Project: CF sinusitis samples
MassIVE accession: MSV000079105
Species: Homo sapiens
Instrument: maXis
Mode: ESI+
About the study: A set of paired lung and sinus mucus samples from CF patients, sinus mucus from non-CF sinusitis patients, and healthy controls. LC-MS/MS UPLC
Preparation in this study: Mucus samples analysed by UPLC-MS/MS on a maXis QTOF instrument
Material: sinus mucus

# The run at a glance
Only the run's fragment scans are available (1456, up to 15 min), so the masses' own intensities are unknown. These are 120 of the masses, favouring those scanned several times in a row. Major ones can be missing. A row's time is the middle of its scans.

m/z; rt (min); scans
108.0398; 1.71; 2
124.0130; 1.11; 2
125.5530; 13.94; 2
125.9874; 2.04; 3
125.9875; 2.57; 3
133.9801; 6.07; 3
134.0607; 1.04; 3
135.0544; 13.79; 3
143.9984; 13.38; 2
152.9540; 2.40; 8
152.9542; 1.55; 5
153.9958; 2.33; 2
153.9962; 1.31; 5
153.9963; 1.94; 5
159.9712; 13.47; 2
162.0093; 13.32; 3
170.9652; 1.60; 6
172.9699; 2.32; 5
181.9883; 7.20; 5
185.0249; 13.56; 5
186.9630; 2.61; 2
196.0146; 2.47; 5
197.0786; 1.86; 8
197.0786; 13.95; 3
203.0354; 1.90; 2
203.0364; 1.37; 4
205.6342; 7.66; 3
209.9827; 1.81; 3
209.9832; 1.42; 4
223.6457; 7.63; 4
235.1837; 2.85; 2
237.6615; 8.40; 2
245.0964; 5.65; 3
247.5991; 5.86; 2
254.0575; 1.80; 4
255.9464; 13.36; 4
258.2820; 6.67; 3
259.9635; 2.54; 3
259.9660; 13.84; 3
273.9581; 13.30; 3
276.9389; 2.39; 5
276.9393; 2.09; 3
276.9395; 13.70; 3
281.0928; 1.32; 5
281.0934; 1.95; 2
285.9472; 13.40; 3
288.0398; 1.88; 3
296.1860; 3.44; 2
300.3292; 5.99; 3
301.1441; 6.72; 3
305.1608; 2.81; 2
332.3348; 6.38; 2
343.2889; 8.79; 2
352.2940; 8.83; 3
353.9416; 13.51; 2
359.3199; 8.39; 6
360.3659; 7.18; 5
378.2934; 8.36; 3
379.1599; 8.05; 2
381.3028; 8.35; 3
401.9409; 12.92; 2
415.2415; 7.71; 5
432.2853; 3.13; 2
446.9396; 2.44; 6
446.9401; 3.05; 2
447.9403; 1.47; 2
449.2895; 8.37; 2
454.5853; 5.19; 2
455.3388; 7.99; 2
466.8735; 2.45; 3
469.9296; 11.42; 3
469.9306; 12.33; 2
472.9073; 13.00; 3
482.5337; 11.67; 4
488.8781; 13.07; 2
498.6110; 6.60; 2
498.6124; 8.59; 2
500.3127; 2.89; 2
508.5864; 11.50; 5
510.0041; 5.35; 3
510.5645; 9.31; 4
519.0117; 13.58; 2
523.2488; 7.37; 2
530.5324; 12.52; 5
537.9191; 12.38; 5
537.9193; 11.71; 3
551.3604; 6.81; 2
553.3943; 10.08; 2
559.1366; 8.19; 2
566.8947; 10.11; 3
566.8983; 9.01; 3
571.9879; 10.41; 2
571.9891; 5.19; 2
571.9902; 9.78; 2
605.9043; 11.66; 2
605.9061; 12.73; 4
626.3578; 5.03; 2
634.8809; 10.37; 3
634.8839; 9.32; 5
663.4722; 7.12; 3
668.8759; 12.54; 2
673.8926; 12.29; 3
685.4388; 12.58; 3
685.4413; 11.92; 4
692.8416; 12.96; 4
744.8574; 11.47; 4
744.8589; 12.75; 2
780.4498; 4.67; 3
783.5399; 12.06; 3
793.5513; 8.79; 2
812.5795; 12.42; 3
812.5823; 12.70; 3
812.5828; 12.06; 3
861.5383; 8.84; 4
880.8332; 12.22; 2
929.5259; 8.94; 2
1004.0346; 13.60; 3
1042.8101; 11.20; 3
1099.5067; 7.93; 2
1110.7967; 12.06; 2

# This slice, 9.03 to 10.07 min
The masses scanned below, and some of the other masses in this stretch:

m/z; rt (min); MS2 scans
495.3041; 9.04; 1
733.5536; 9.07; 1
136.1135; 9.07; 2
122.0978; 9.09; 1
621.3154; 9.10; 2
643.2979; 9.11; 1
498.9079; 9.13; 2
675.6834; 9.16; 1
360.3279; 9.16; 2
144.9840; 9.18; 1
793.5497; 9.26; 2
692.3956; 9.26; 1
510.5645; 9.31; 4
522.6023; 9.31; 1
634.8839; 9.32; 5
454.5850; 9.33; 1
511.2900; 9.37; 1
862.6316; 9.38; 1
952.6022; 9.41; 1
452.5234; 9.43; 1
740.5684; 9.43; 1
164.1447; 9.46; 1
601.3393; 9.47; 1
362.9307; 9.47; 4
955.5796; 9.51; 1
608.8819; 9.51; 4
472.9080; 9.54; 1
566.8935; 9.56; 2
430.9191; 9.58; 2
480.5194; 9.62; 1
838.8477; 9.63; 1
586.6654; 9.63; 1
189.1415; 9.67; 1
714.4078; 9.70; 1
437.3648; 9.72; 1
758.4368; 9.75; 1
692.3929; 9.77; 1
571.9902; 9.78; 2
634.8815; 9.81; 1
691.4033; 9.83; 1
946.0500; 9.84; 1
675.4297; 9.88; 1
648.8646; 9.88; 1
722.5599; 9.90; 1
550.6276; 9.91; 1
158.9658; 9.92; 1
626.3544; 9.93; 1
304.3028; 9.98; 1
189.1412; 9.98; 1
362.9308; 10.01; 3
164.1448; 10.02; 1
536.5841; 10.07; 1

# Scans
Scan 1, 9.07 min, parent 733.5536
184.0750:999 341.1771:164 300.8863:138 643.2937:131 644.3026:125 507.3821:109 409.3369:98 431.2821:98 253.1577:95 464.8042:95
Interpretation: Ion formula probably C39H78N2O8P+.
Peak assignments:
  184.0750 C5H15NO4P+
  253.1577 C11H26O4P+
  341.1771 C21H25O4+
  507.3821 C27H56O6P+

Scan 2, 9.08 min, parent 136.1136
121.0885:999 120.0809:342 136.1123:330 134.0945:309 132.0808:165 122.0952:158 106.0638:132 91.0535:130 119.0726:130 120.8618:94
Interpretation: Ion formula C9H14N+; adduct and structure open. A better scan would help confirm this. (p = 0.97).
Peak assignments:
  120.0809 C8H10N+ loss of CH4
  121.0885 C8H11N+•
  136.1123 precursor

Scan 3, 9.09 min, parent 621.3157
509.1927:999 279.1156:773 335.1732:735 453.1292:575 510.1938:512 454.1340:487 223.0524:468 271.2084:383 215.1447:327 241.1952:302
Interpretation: Ion formula C33H51O7P2+; adduct and structure open. A better scan would help confirm this.

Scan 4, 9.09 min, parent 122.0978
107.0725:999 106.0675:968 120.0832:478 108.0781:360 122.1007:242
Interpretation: Ion formula C8H12N+; adduct and structure open. A better scan would help confirm this. Some main peaks are unassigned, so the spectrum may be mixed.

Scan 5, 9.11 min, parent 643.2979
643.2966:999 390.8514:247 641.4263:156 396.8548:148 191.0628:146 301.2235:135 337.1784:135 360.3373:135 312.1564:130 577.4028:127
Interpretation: Ion formula C33H50NaO7P2+; adduct and structure open. This ion alone may not settle the call.

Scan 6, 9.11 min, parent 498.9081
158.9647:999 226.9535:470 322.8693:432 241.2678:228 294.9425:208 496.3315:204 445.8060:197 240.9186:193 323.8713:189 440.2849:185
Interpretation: Reads as inorganic or metal-containing ion. (p = 0.65)

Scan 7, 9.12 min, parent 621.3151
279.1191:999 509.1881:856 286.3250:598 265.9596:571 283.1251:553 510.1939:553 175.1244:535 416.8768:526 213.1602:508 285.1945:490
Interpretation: Ion formula C33H51O7P2+; adduct and structure open. A better scan would help confirm this.

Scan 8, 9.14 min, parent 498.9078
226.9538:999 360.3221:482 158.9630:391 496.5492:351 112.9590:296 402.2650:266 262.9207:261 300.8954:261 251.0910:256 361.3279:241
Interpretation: Reads as inorganic or metal-containing ion. (p = 0.65)

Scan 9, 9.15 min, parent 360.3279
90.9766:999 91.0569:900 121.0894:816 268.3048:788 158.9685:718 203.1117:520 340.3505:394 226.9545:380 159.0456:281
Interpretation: Ion formula probably C22H43NNaO+. This ion alone may not settle the call. Some main peaks are unassigned, so the spectrum may be mixed.

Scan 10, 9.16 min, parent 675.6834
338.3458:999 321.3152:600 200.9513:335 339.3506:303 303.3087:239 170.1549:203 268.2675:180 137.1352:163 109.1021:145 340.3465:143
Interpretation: Ion formula C44H87N2O2+; adduct and structure open. A better scan would help confirm this. Some main peaks are unassigned, so the spectrum may be mixed.

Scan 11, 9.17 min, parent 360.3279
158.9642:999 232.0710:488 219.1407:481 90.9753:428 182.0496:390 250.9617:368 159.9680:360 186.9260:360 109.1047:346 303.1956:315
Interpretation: Ion formula probably C22H43NNaO+. This ion alone may not settle the call. Some main peaks are unassigned, so the spectrum may be mixed.

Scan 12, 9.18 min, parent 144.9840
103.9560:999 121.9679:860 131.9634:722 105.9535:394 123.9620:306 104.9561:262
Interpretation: Reads as inorganic or metal-containing ion. (p = 0.80)

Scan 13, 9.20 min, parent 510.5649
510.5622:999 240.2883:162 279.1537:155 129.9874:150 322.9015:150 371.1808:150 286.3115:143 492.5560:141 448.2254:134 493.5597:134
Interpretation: Ion formula probably C34H72NO+. A better scan would help confirm this. Some main peaks are unassigned, so the spectrum may be mixed.

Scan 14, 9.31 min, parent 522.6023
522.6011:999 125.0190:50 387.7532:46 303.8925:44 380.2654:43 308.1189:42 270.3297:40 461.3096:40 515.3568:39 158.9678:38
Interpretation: Ion formula probably C36H76N+.

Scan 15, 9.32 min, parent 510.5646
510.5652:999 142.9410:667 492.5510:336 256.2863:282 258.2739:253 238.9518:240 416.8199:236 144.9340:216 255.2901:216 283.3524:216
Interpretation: Ion formula probably C34H72NO+. Some main peaks are unassigned, so the spectrum may be mixed.

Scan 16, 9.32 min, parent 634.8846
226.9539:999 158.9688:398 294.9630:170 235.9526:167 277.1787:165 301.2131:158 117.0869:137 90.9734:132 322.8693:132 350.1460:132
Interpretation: Reads as inorganic or metal-containing ion. (p = 0.65)

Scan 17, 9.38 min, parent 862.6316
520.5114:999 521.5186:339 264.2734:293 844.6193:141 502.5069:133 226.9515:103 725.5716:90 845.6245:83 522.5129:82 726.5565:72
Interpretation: Tentatively the lipid Hex2Cer 34:1;O2 (C46H87NO13, [M+H]+). (p = 0.57).
Peak assignments:
  520.5114 C34H66NO2+
  726.5565 C41H76NO9+ loss of C5H12O4
  844.6193 C46H86NO12+ loss of H2O

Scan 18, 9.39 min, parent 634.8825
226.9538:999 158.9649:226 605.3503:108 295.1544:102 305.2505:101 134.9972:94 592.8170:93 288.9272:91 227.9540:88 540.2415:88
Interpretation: Reads as inorganic or metal-containing ion. A better scan would help confirm this. (p = 0.75)

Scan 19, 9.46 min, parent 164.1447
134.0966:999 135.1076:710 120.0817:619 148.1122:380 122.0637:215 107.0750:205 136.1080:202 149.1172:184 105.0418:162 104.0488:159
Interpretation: Ion formula C11H18N+; adduct and structure open. A better scan would help confirm this.

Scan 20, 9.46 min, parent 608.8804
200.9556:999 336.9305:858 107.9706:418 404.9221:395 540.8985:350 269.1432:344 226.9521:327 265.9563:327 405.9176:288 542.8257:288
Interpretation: Reads as inorganic or metal-containing ion. (p = 0.65)

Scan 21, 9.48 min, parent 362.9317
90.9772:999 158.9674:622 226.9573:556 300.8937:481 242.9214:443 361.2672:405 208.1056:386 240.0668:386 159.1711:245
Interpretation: Reads as inorganic or metal-containing ion. (p = 0.65)

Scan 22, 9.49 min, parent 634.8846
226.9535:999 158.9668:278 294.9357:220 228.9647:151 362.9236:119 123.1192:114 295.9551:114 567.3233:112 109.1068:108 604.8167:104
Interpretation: Reads as inorganic or metal-containing ion. (p = 0.65)

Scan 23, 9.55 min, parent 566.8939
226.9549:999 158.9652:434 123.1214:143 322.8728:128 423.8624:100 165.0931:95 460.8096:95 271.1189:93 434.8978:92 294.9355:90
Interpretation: Reads as inorganic or metal-containing ion. (p = 0.65)

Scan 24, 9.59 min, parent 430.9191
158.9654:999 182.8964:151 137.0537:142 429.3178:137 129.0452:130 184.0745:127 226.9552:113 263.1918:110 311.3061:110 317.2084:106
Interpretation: Reads as inorganic or metal-containing ion. A better scan would help confirm this. (p = 0.74)

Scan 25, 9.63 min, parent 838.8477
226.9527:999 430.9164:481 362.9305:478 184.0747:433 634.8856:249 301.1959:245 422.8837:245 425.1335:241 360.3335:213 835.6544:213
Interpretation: Not annotated.

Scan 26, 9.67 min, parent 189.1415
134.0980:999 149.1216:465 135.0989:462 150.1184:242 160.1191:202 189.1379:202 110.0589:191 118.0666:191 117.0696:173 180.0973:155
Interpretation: Not annotated.

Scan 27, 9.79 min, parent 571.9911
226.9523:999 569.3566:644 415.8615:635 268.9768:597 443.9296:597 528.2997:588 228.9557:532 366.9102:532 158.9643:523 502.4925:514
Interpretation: Reads as inorganic or metal-containing ion. (p = 0.65)

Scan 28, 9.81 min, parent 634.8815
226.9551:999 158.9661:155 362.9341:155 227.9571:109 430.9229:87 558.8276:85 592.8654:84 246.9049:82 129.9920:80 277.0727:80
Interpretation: Reads as inorganic or metal-containing ion. (p = 0.65)

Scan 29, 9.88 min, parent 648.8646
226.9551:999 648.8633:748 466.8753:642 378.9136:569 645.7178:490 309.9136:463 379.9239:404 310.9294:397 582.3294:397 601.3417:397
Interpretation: Reads as inorganic or metal-containing ion. (p = 0.65)

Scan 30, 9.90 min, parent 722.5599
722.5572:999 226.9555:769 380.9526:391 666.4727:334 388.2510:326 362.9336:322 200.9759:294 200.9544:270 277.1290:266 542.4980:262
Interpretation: Ion formula C40H77NNaO8+; adduct and structure open. This ion alone may not settle the call. Some main peaks are unassigned, so the spectrum may be mixed.

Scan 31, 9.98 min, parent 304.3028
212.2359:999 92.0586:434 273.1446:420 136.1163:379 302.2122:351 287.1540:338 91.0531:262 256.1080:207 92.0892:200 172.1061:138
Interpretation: Ion formula C21H38N+; adduct and structure open. Some main peaks are unassigned, so the spectrum may be mixed.

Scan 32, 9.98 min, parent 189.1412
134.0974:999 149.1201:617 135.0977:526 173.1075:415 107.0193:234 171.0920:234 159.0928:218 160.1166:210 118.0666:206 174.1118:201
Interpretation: Ion C12H17N2+, likely [M+H]+ of C12H16N2; structure open. (p = 0.84).
Peak assignments:
  118.0666 C8H8N+ loss of C4H9N
  134.0974 C9H12N+ loss of C3H5N
  149.1201 C10H15N+•
  159.0928 C10H11N2+ loss of C2H6
  173.1075 C11H13N2+ loss of CH4

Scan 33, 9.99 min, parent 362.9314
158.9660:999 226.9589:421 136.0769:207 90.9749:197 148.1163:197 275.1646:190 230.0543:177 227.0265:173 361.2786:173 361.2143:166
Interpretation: Reads as salt cluster ion (C5H5O10Na6+). A better scan would help confirm this. (p = 0.84)

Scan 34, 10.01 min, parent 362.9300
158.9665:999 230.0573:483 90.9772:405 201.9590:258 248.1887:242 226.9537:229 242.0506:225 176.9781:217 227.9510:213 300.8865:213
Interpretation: Reads as salt cluster ion. A better scan would help confirm this. (p = 0.92)

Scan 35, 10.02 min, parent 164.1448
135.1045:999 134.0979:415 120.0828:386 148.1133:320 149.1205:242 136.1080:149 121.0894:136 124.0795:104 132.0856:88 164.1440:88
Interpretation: Ion C11H18N+, likely [M+H]+ of C11H17N; structure open. A better scan would help confirm this. (p = 0.91).
Peak assignments:
  121.0894 C8H11N+•
  134.0979 C9H12N+ loss of C2H6
  135.1045 C9H13N+•
  148.1133 C10H14N+ loss of CH4
  149.1205 C10H15N+•
  164.1440 precursor

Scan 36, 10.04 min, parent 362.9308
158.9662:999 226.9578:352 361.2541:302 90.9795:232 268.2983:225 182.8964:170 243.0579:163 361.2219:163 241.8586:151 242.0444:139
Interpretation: Reads as salt cluster ion (C5H5O10Na6+). A better scan would help confirm this. (p = 0.88)

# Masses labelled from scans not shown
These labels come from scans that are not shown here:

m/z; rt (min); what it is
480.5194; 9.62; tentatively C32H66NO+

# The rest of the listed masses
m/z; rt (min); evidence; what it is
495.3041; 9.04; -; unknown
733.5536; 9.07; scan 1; tentatively C39H78N2O8P+
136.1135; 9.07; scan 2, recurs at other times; probably C9H14N+ (perhaps background, or a peak's tail)
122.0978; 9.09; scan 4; probably C8H12N+ (the spectrum may be mixed)
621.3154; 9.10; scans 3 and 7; probably C33H51O7P2+
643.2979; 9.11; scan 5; probably C33H50NaO7P2+
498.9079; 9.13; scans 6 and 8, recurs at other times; probably an inorganic or metal-containing ion (perhaps background, or a peak's tail)
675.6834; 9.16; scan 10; probably C44H87N2O2+ (the spectrum may be mixed)
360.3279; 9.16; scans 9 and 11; tentatively C22H43NNaO+ (the spectrum may be mixed)
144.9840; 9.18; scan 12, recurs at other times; probably an inorganic or metal-containing ion (perhaps background, or a peak's tail)
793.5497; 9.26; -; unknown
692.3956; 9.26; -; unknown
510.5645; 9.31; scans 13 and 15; tentatively C34H72NO+ (the spectrum may be mixed)
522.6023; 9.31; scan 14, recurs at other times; tentatively C36H76N+ (perhaps background, or a peak's tail)
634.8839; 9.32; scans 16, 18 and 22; probably an inorganic or metal-containing ion
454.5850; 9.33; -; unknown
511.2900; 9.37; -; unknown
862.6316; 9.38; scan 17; tentatively Hex2Cer 34:1;O2, C46H87NO13 [M+H]+
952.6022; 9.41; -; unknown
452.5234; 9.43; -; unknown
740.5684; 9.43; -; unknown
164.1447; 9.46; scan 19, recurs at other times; probably C11H18N+ (perhaps background, or a peak's tail)
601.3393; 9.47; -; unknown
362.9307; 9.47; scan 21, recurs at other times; probably an inorganic or metal-containing ion (perhaps background, or a peak's tail)
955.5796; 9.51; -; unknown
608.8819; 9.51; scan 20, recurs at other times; probably an inorganic or metal-containing ion (perhaps background, or a peak's tail)
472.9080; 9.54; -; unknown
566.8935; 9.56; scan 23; probably an inorganic or metal-containing ion
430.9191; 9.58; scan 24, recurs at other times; probably an inorganic or metal-containing ion (perhaps background, or a peak's tail)
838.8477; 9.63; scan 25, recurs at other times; unknown (perhaps background, or a peak's tail)
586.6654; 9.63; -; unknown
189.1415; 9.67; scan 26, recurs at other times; unknown (perhaps background, or a peak's tail)
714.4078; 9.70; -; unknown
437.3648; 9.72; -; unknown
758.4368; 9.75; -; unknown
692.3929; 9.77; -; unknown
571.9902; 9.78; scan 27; probably an inorganic or metal-containing ion
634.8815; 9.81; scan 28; probably an inorganic or metal-containing ion
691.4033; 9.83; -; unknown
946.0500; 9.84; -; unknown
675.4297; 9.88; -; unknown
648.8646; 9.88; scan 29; probably an inorganic or metal-containing ion
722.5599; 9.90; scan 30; probably C40H77NNaO8+ (the spectrum may be mixed)
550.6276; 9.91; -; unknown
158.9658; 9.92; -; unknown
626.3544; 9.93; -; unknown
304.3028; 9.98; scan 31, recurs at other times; probably C21H38N+ (the spectrum may be mixed) (perhaps background, or a peak's tail)
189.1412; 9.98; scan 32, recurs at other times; probably C12H16N2 [M+H]+ (perhaps background, or a peak's tail)
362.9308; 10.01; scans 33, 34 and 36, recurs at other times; probably a salt cluster ion (perhaps background, or a peak's tail)
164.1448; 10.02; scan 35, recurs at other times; probably C11H17N [M+H]+ (perhaps background, or a peak's tail)
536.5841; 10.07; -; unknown